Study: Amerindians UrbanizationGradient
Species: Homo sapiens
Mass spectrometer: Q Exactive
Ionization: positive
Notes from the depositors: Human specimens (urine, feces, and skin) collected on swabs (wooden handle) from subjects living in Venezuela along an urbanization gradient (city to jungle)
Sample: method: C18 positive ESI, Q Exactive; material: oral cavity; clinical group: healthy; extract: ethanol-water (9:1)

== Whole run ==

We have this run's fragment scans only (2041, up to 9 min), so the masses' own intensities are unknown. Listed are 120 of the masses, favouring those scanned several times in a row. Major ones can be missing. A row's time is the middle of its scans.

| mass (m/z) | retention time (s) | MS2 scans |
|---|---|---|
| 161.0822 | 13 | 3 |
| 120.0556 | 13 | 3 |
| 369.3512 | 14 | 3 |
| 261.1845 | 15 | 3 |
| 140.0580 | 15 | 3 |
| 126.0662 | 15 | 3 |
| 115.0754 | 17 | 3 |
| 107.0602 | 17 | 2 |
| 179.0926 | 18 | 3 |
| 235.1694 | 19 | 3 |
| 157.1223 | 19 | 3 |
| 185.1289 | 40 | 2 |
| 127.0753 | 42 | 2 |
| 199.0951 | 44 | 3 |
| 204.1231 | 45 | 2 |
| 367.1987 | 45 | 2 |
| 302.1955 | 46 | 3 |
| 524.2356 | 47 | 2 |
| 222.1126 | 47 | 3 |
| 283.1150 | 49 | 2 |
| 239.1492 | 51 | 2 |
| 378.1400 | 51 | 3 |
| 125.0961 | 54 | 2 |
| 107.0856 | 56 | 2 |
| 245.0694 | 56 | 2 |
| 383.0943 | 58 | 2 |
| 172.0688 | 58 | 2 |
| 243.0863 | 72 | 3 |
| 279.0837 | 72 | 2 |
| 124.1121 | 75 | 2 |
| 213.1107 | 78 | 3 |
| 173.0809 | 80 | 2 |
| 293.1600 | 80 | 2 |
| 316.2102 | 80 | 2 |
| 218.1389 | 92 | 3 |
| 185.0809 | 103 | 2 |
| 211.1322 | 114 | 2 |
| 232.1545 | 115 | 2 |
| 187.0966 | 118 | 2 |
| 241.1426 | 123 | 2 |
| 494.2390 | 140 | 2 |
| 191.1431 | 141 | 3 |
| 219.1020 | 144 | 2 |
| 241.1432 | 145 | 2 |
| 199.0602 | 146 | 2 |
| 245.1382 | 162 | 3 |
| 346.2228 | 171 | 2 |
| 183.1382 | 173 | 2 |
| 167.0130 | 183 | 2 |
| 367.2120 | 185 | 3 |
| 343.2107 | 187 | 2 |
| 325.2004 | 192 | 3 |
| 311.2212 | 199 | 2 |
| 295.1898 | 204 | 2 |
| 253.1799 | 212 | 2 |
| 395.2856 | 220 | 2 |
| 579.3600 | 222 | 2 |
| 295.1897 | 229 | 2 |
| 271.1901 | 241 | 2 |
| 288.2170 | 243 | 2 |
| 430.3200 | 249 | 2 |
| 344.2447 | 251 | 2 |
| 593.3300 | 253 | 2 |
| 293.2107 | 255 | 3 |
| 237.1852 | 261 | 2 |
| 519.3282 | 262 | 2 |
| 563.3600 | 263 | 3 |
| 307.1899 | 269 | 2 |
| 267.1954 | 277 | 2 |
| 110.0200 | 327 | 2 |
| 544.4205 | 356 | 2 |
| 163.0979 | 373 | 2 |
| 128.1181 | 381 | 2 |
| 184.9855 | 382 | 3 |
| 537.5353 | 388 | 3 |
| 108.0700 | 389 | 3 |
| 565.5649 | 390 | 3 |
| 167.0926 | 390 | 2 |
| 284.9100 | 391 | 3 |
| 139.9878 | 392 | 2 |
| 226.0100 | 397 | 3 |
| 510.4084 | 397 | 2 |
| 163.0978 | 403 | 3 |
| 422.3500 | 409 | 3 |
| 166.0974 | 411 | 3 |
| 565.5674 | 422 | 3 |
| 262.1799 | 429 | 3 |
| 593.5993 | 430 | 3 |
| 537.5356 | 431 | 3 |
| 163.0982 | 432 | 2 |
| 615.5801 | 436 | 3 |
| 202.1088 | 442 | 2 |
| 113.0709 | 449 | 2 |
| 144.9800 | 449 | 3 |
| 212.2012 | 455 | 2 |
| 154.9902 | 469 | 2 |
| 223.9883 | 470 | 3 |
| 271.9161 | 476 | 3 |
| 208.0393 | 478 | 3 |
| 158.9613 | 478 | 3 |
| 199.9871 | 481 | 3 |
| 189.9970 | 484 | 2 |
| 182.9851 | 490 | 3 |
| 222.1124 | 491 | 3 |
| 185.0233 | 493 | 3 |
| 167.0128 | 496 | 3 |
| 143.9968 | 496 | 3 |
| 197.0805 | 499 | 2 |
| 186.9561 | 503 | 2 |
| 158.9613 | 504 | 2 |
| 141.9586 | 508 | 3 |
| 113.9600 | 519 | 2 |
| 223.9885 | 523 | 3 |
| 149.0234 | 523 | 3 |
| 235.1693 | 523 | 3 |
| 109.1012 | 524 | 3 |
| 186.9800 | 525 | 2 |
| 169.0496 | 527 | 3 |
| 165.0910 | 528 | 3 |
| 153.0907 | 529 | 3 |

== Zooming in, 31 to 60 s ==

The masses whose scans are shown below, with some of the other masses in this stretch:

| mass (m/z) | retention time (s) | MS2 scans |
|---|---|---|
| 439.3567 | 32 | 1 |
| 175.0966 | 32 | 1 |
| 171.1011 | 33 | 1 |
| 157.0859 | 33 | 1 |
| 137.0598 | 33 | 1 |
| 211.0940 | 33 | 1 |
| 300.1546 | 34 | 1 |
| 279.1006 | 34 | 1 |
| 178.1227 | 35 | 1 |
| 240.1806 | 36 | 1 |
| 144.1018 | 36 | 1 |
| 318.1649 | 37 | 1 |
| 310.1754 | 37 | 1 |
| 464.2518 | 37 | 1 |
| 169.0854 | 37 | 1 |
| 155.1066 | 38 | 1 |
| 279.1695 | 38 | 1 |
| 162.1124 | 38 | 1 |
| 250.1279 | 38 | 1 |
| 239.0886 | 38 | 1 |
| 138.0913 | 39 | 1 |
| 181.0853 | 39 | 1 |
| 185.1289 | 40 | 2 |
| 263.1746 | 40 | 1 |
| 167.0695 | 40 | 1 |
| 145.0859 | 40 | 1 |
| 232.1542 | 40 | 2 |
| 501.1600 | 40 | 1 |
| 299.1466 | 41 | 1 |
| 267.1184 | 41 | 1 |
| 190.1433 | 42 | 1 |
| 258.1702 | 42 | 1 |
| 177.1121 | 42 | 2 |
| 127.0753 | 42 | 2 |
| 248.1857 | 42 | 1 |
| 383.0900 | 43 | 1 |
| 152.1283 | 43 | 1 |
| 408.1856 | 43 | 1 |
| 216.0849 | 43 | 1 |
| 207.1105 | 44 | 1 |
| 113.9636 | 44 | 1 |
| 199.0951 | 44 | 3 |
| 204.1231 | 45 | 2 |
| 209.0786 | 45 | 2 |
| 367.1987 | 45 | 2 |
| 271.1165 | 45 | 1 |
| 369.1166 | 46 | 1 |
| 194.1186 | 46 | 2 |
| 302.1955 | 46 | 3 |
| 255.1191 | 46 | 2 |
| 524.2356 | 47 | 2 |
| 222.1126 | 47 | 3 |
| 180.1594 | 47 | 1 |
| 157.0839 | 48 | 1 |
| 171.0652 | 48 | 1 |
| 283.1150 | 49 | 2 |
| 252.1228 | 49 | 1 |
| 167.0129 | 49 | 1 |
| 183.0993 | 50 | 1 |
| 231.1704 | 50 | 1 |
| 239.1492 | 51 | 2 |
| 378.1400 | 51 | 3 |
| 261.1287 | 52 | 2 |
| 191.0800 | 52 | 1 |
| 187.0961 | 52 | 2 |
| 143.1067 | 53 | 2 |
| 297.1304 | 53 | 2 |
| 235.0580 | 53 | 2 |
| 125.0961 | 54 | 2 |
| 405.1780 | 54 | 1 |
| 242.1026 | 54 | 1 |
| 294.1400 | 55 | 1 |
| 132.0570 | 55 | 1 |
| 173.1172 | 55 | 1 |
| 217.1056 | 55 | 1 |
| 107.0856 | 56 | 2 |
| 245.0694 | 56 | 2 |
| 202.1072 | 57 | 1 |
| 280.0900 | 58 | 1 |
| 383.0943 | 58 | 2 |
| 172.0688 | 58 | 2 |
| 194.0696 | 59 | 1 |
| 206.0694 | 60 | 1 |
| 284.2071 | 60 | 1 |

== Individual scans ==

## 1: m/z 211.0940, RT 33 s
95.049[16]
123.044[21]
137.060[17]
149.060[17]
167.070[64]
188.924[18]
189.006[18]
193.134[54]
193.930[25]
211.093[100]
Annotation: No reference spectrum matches. No formula scored well.

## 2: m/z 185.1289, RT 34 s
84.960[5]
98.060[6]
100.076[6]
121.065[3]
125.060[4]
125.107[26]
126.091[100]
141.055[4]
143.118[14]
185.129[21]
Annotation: [M+H]+ of C9H16N2O2; a weak lead is N-[3-(2-oxopyrrolidin-1-yl)propyl]acetamide, CC(=O)NCCCN1CCCC1=O or something close to it. (p = 0.52).
Structure candidates for C9H16N2O2 [M+H]+, most likely first:
N-[3-(2-oxopyrrolidin-1-yl)propyl]acetamide, CC(=O)NCCCN1CCCC1=O 0.44
not listed 0.56
Annotated peaks:
185.129 precursor
143.118 C7H15N2O+
126.091 C7H12NO+
125.060 C7H9O2+
100.076 C5H10NO+
98.060 C5H8NO+

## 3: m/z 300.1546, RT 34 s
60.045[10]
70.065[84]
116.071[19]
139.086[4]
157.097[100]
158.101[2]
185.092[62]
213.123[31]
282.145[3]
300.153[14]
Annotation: Likely Ser-Pro-Pro, NC(CO)C(=O)N1CCCC1C(=O)N1CCCC1C(=O)O or a close isomer (C13H21N3O5, [M+H]+). (p = 0.76). Class: Polypeptides.
Annotated peaks:
300.153 precursor
213.123 C10H17N2O3+
185.092 C8H13N2O3+
157.097 C7H13N2O2+
116.071 C5H10NO2+
70.065 C4H8N+
60.045 C2H6NO+

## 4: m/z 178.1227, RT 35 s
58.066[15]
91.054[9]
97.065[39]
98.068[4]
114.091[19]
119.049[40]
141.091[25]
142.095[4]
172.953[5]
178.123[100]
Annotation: [M]+ of C11H16NO; best candidate, uncertain: trimethyl(phenacyl)azanium, C[N+](C)(C)CC(=O)c1ccccc1. (p = 0.67).
Structure candidates for C11H16NO [M]+, most likely first:
trimethyl(phenacyl)azanium, C[N+](C)(C)CC(=O)c1ccccc1 0.67
not listed 0.33
Annotated peaks:
178.123 precursor
119.049 C8H7O+
114.091 C6H12NO+
97.065 C6H9O+
91.054 C7H7+
58.066 C3H8N+

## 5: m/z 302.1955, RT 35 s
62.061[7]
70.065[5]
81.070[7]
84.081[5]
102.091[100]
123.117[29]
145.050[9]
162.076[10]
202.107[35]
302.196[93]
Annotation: [M+H]+ of C15H27NO5; a weak lead is CC1(C)CC(OC(=O)CCC(=O)O)CC(C)(C)N1CCO or something close to it. (p = 0.51).
Annotated peaks:
302.196 precursor
202.107 C9H16NO4+
162.076 C6H12NO4+
145.050 C6H9O4+
123.117 C9H15+
102.091 C5H12NO+
84.081 C5H10N+
81.070 C6H9+
70.065 C4H8N+
62.061 C2H8NO+

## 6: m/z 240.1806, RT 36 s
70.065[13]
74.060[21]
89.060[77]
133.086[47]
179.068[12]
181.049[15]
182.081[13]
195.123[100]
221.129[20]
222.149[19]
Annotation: Tentative composition C10H26NO5+. A better scan would help confirm this. (p = 0.80).
Annotated peaks:
195.123 C8H19O5+
89.060 C4H9O2+

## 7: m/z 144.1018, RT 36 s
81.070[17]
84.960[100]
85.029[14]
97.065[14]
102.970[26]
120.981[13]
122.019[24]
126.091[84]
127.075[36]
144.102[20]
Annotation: The ion is C7H14NO2+. (p = 0.99).
Annotated peaks:
144.102 precursor
127.075 C7H11O2+
97.065 C6H9O+
85.029 C4H5O2+
81.070 C6H9+

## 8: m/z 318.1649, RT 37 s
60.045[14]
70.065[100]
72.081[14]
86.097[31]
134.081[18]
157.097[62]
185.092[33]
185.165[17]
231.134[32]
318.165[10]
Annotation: Tentative composition C13H24N3O6+. (p = 0.64).
Annotated peaks:
318.165 precursor
231.134 C10H19N2O4+
185.165 C10H21N2O+
185.092 C8H13N2O3+
157.097 C7H13N2O2+
134.081 C5H12NO3+
86.097 C5H12N+
72.081 C4H10N+
70.065 C4H8N+
60.045 C2H6NO+

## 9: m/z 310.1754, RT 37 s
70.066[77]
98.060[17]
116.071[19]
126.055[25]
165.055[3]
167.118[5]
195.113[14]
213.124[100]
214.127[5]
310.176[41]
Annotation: Likely Pro-Pro-Pro, O=C(O)C1CCCN1C(=O)C1CCCN1C(=O)C1CCCN1 or a close isomer (C15H23N3O4, [M+H]+). (p = 0.79).
Annotated peaks:
310.176 precursor
213.124 C10H17N2O3+
195.113 C10H15N2O2+
167.118 C9H15N2O+
126.055 C6H8NO2+
116.071 C5H10NO2+
98.060 C5H8NO+
70.066 C4H8N+

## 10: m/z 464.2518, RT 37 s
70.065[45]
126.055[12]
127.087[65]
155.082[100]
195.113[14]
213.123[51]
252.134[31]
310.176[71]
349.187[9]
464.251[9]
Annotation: Likely NCC(=O)N1CCCC1C(=O)N1CCCC1C(=O)N1CCCC1C(=O)N1CCCC1C(=O)O or a close isomer (C22H33N5O6, [M+H]+). (p = 0.75).
Annotated peaks:
464.251 precursor
349.187 C17H25N4O4+
310.176 C15H24N3O4+
252.134 C12H18N3O3+
213.123 C10H17N2O3+
195.113 C10H15N2O2+
155.082 C7H11N2O2+
127.087 C6H11N2O+
126.055 C6H8NO2+
70.065 C4H8N+

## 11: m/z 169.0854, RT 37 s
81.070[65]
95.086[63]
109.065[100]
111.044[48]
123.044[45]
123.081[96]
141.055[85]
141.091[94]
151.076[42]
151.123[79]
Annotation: C9H13O3+; most likely C9H12O3 as [M+H]+. No structure assigned. (p = 0.75).
Annotated peaks:
151.076 C9H11O2+
141.091 C8H13O2+
141.055 C7H9O3+
123.044 C7H7O2+
111.044 C6H7O2+
109.065 C7H9O+
95.086 C7H11+
81.070 C6H9+

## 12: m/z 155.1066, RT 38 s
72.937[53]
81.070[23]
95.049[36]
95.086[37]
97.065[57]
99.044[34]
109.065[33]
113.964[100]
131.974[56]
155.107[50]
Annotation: C9H15O2+; most likely C9H14O2 as [M+H]+. No structure assigned. (p = 0.89).
Annotated peaks:
155.107 precursor
109.065 C7H9O+
99.044 C5H7O2+
97.065 C6H9O+
95.086 C7H11+
95.049 C6H7O+
81.070 C6H9+

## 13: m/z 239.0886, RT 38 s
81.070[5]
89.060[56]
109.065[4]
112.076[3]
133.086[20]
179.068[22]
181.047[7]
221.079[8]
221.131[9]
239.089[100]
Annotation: C10H16NaO5+; most likely C10H16O5 as [M+Na]+. No structure assigned. (p = 0.90).
Annotated peaks:
239.089 precursor
221.079 C10H14NaO4+
181.047 C7H10NaO4+
179.068 C8H12NaO3+
109.065 C7H9O+
89.060 C4H9O2+
81.070 C6H9+

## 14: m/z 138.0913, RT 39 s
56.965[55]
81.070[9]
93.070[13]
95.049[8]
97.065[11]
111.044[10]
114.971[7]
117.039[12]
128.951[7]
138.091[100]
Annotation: The ion is C8H12NO+.

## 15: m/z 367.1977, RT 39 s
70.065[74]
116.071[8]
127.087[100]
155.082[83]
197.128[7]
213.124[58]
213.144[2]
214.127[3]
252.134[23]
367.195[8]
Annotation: [M+H]+ of C17H26N4O5; a weak lead is NCC(=O)N1CCCC1C(=O)N1CCCC1C(=O)N1CCCC1C(=O)O or something close to it. (p = 0.65).
Annotated peaks:
367.195 precursor
252.134 C12H18N3O3+
213.124 C10H17N2O3+
197.128 C10H17N2O2+
155.082 C7H11N2O2+
127.087 C6H11N2O+
116.071 C5H10NO2+
70.065 C4H8N+

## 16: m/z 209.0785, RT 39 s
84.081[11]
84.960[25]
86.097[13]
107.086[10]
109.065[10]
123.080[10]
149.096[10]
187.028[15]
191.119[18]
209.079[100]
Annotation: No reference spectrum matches. No formula scored well. Fragments with one fitting formula: 107.086 C8H11+.

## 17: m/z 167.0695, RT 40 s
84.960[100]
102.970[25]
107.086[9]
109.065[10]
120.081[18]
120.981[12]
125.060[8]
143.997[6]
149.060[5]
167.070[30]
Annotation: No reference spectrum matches. No formula scored well. Fragments with one fitting formula: 107.086 C8H11+.

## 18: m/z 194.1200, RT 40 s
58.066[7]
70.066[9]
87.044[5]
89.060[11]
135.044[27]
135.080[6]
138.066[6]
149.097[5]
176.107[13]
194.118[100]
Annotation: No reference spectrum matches. No formula scored well. Fragments with one fitting formula: 149.097 C10H13O+, 89.060 C4H9O2+, 58.066 C3H8N+. Often a marker: 89.060 (polyethylene glycol unit); isomers are possible.

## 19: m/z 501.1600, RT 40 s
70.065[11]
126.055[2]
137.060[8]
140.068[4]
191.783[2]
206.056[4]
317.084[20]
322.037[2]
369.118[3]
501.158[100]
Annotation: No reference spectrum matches. No formula scored well. Precursor loses C5H8O4 to 369.118. Fragments with one fitting formula: 70.065 C4H8N+. Often a marker: 70.065 (proline immonium); isomers are possible.

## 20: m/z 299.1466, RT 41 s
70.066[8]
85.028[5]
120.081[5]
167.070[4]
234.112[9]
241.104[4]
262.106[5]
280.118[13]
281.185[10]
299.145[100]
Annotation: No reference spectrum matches. No formula scored well. Fragments with one fitting formula: 120.081 C8H10N+, 85.028 C4H5O2+, 70.066 C4H8N+. Often a marker: 120.081 (phenylalanine immonium), 70.066 (proline immonium); isomers are possible.

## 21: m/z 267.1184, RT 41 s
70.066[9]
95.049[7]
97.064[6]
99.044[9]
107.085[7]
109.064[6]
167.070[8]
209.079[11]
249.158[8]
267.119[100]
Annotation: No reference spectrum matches. No formula scored well. Fragments with one fitting formula: 107.085 C8H11+, 70.066 C4H8N+. Often a marker: 70.066 (proline immonium); isomers are possible.

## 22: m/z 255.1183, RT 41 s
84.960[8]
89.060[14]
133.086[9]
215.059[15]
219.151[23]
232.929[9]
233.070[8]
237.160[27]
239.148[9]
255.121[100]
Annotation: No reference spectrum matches. No formula scored well. Fragments with one fitting formula: 89.060 C4H9O2+. Often a marker: 89.060 (polyethylene glycol unit); isomers are possible.

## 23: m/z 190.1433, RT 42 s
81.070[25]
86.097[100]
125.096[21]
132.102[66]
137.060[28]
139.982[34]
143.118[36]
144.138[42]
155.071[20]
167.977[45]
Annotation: Tentative composition C9H20NO3+. (p = 0.86).
Annotated peaks:
144.138 C8H18NO+
132.102 C6H14NO2+
86.097 C5H12N+
81.070 C6H9+

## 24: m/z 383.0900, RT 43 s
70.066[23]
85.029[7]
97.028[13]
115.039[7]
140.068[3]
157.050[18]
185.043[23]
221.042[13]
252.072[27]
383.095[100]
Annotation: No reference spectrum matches. Formula candidates: C16H19N2O7S+ 0.18. Fragments with one fitting formula: 115.039 C5H7O3+, 85.029 C4H5O2+, 70.066 C4H8N+. Often a marker: 70.066 (proline immonium); isomers are possible.

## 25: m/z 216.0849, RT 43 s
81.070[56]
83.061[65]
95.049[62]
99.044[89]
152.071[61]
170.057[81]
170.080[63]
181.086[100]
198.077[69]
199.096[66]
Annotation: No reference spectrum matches. No formula scored well. Precursor loses CH2O2 to 170.080. Fragments with one fitting formula: 83.061 C4H7N2+.

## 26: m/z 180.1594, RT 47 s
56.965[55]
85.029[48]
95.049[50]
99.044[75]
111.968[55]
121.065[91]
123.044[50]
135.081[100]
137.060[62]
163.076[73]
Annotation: Tentative composition C8H22NO3+. Another ion of the same compound would help confirm this. Much of the strong signal is not assigned to this ion.

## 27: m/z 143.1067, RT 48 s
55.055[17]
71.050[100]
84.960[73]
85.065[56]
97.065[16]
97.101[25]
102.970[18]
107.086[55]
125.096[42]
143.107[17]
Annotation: C8H15O2+; most likely C8H14O2 as [M+H]+. No structure assigned. (p = 0.88).
Annotated peaks:
143.107 precursor
107.086 C8H11+
97.101 C7H13+
97.065 C6H9O+
85.065 C5H9O+
71.050 C4H7O+
55.055 C4H7+

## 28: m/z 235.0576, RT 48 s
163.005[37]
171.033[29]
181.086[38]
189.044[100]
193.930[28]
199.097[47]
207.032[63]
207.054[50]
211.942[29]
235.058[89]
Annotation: Tentative composition C10H12NaO5+. A better scan would help confirm this. Much of the strong signal is not assigned to this ion.

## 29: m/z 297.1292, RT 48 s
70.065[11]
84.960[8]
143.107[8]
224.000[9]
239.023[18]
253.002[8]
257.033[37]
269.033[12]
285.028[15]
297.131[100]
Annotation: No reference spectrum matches. No formula scored well. Fragments with one fitting formula: 143.107 C8H15O2+, 70.065 C4H8N+. Often a marker: 70.065 (proline immonium); isomers are possible.

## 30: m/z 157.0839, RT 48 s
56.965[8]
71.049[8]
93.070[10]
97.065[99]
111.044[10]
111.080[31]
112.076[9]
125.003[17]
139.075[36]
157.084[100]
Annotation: Tentative composition C6H14NaO3+. A better scan would help confirm this. (p = 0.81).
Annotated peaks:
157.084 precursor
97.065 C6H9O+
71.049 C4H7O+

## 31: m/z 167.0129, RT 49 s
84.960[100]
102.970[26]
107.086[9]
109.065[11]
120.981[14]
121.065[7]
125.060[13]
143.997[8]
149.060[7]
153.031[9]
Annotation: Probably not a sample metabolite as such: calcium adduct ion, CaC5H7N2O2+. A better scan would help confirm this. (p = 0.87)

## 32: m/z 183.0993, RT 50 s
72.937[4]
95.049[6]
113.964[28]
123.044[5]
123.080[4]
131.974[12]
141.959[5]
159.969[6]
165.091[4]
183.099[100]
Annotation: Tentative composition C6H11N6O+. A better scan would help confirm this.

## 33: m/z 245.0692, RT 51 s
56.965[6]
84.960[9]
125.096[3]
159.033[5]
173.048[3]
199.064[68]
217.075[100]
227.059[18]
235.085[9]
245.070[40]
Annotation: Likely metal adduct ion. (p = 0.85)

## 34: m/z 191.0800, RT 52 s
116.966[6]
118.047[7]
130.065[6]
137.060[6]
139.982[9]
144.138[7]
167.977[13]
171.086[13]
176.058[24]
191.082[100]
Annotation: C10H11N2O2+; most likely C10H10N2O2 as [M+H]+. No structure assigned.

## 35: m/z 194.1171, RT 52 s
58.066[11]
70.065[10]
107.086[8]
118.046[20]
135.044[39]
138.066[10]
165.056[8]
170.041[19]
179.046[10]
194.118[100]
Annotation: C11H16NO2+; most likely C11H15NO2 as [M+H]+. No structure assigned. (p = 0.77).
Annotated peaks:
194.118 precursor
135.044 C8H7O2+
107.086 C8H11+
70.065 C4H8N+
58.066 C3H8N+

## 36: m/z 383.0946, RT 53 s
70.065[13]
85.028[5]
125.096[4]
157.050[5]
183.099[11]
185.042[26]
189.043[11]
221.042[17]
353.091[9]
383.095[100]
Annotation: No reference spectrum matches. No formula scored well. Precursor loses C6H10O5 to 221.042. Fragments with one fitting formula: 85.028 C4H5O2+, 70.065 C4H8N+. Often a marker: 70.065 (proline immonium); isomers are possible.

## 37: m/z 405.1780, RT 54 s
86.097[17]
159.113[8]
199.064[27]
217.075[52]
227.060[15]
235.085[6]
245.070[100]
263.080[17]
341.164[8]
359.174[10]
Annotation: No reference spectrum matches. No formula scored well. Precursor loses CH2O2 to 359.174. Fragments with one fitting formula: 86.097 C5H12N+. Often a marker: 86.097 (leucine or isoleucine immonium); isomers are possible.

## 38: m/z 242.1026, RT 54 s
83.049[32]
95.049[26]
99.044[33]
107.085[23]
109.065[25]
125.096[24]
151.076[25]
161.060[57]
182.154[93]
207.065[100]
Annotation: Tentative composition C11H16NO5+. Another ion of the same compound would help confirm this. (p = 0.53).
Annotated peaks:
207.065 C11H11O4+
161.060 C10H9O2+
151.076 C9H11O2+
109.065 C7H9O+
107.085 C8H11+
99.044 C5H7O2+
95.049 C6H7O+
83.049 C5H7O+

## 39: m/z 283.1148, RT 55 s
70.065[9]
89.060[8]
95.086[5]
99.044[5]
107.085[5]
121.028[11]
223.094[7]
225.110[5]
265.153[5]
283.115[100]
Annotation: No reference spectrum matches. No formula scored well. Precursor loses C2H4O2 to 223.094. Fragments with one fitting formula: 107.085 C8H11+, 95.086 C7H11+, 89.060 C4H9O2+, 70.065 C4H8N+. Often a marker: 89.060 (polyethylene glycol unit), 70.065 (proline immonium); isomers are possible.

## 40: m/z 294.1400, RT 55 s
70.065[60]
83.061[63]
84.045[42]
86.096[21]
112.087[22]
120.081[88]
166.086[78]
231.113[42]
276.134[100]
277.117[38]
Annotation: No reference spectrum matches. No formula scored well. Fragments with one fitting formula: 86.096 C5H12N+, 84.045 C4H6NO+, 83.061 C4H7N2+, 70.065 C4H8N+. Often a marker: 86.096 (leucine or isoleucine immonium), 84.045 (glutamate or glutamine fragment), 70.065 (proline immonium); isomers are possible.

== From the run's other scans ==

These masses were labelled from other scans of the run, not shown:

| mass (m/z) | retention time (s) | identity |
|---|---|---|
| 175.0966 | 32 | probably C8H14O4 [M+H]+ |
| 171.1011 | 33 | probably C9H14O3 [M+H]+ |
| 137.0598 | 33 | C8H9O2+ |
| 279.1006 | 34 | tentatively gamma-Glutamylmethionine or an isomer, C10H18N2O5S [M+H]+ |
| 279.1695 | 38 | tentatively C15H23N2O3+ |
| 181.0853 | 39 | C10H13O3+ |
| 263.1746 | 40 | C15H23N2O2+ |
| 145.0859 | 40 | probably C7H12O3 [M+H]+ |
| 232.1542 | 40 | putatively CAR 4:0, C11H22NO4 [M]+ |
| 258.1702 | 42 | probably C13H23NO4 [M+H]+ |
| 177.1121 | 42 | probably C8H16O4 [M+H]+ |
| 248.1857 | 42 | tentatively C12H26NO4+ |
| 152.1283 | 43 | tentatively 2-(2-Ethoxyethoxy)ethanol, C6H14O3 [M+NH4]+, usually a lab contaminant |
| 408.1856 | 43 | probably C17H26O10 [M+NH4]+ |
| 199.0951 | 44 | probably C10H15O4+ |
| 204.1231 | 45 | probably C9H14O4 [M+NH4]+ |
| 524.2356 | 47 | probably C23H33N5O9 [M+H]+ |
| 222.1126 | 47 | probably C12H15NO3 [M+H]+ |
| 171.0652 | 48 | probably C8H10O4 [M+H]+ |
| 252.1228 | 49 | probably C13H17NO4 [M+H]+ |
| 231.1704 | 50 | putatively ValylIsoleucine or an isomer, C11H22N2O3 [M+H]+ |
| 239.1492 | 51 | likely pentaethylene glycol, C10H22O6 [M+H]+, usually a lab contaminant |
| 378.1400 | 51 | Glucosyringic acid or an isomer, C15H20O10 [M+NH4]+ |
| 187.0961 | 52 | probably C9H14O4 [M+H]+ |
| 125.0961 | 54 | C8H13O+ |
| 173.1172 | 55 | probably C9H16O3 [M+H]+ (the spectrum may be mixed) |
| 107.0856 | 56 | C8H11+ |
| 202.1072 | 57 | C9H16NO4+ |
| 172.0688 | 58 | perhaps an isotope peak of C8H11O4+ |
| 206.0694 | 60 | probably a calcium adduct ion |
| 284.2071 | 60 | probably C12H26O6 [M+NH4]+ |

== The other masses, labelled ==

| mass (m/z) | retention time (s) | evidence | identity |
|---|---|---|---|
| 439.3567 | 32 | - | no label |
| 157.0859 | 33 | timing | probably [M+H-H2O]+ of the molecule that gives 175.0966 (C8H14O4) |
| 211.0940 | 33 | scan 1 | no label |
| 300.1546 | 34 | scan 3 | likely Ser-Pro-Pro or an isomer, C13H21N3O5 [M+H]+ |
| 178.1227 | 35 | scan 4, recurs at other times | tentatively trimethyl(phenacyl)azanium, C11H16NO [M]+ (perhaps background, or a peak's tail) |
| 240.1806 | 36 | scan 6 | tentatively C10H26NO5+ |
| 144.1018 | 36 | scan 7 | C7H14NO2+ |
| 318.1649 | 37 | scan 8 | tentatively C13H24N3O6+ |
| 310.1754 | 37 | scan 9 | likely Pro-Pro-Pro or an isomer, C15H23N3O4 [M+H]+ |
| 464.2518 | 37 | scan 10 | likely NCC(=O)N1CCCC1C(=O)N1CCCC1C(=O)N1CCCC1C(=O)N1CCCC1C(=O)O or an isomer, C22H33N5O6 [M+H]+ |
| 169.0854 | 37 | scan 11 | probably C9H12O3 [M+H]+ |
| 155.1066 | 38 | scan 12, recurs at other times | probably C9H14O2 [M+H]+ (perhaps background, or a peak's tail) |
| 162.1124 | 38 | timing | probably [M+NH4]+ of the molecule that gives 145.0859 (C7H12O3) |
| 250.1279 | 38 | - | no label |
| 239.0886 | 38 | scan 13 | probably C10H16O5 [M+Na]+ |
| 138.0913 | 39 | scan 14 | probably C8H12NO+ |
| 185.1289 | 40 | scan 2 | tentatively N-[3-(2-oxopyrrolidin-1-yl)propyl]acetamide or an isomer, C9H16N2O2 [M+H]+ |
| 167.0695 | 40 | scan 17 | no label |
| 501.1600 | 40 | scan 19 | no label |
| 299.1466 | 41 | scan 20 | no label |
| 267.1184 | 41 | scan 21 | no label |
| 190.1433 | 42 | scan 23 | tentatively C9H20NO3+ |
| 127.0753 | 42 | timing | probably [M+H-H2O]+ of the molecule that gives 145.0859 (C7H12O3) |
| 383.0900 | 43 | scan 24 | no label |
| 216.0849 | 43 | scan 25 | no label |
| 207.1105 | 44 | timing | probably [M+Na]+ of the molecule that gives 185.1289 (tentatively N-[3-(2-oxopyrrolidin-1-yl)propyl]acetamide or an isomer) |
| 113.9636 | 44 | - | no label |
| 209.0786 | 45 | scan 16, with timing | probably [M+Na]+ of the molecule that gives 204.1231 (C9H14O4) |
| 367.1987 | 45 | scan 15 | tentatively NCC(=O)N1CCCC1C(=O)N1CCCC1C(=O)N1CCCC1C(=O)O or an isomer, C17H26N4O5 [M+H]+ |
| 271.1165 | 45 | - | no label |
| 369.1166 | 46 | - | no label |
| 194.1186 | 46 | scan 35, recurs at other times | probably C11H15NO2 [M+H]+ (perhaps background, or a peak's tail) |
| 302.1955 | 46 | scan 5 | tentatively CC1(C)CC(OC(=O)CCC(=O)O)CC(C)(C)N1CCO or an isomer, C15H27NO5 [M+H]+, usually a lab contaminant |
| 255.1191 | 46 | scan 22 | no label |
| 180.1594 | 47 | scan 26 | tentatively C8H22NO3+ (the spectrum may be mixed) |
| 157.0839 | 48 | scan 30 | tentatively C6H14NaO3+ |
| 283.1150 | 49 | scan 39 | no label |
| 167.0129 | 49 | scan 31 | probably a calcium adduct ion |
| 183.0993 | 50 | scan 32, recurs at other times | tentatively C6H11N6O+ (perhaps background, or a peak's tail) |
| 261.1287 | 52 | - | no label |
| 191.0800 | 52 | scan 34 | probably C10H10N2O2 [M+H]+ |
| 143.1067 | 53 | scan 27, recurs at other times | probably C8H14O2 [M+H]+ (perhaps background, or a peak's tail) |
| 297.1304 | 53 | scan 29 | no label |
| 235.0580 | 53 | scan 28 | tentatively C10H12NaO5+ (the spectrum may be mixed) |
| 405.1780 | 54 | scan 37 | no label |
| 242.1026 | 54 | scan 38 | tentatively C11H16NO5+ |
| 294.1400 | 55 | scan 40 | no label |
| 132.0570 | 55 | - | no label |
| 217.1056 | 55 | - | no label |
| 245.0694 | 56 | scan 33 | probably a metal adduct ion |
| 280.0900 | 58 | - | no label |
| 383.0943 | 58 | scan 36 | no label |
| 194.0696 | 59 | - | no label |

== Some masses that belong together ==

- At 32 s, 2 masses probably come from one molecule, C8H14O4: 175.0966 [M+H]+ and 157.0859 [M+H-H2O]+.
- At 40 s, 2 masses probably come from one molecule, tentatively N-[3-(2-oxopyrrolidin-1-yl)propyl]acetamide or an isomer (C9H16N2O2): 185.1289 [M+H]+ and 207.1105 [M+Na]+.
- At 40 s, 3 masses probably come from one molecule, C7H12O3: 145.0859 [M+H]+, 162.1124 [M+NH4]+ and 127.0753 [M+H-H2O]+.
- At 45 s, 2 masses probably come from one molecule, C9H14O4: 204.1231 [M+NH4]+ and 209.0786 [M+Na]+.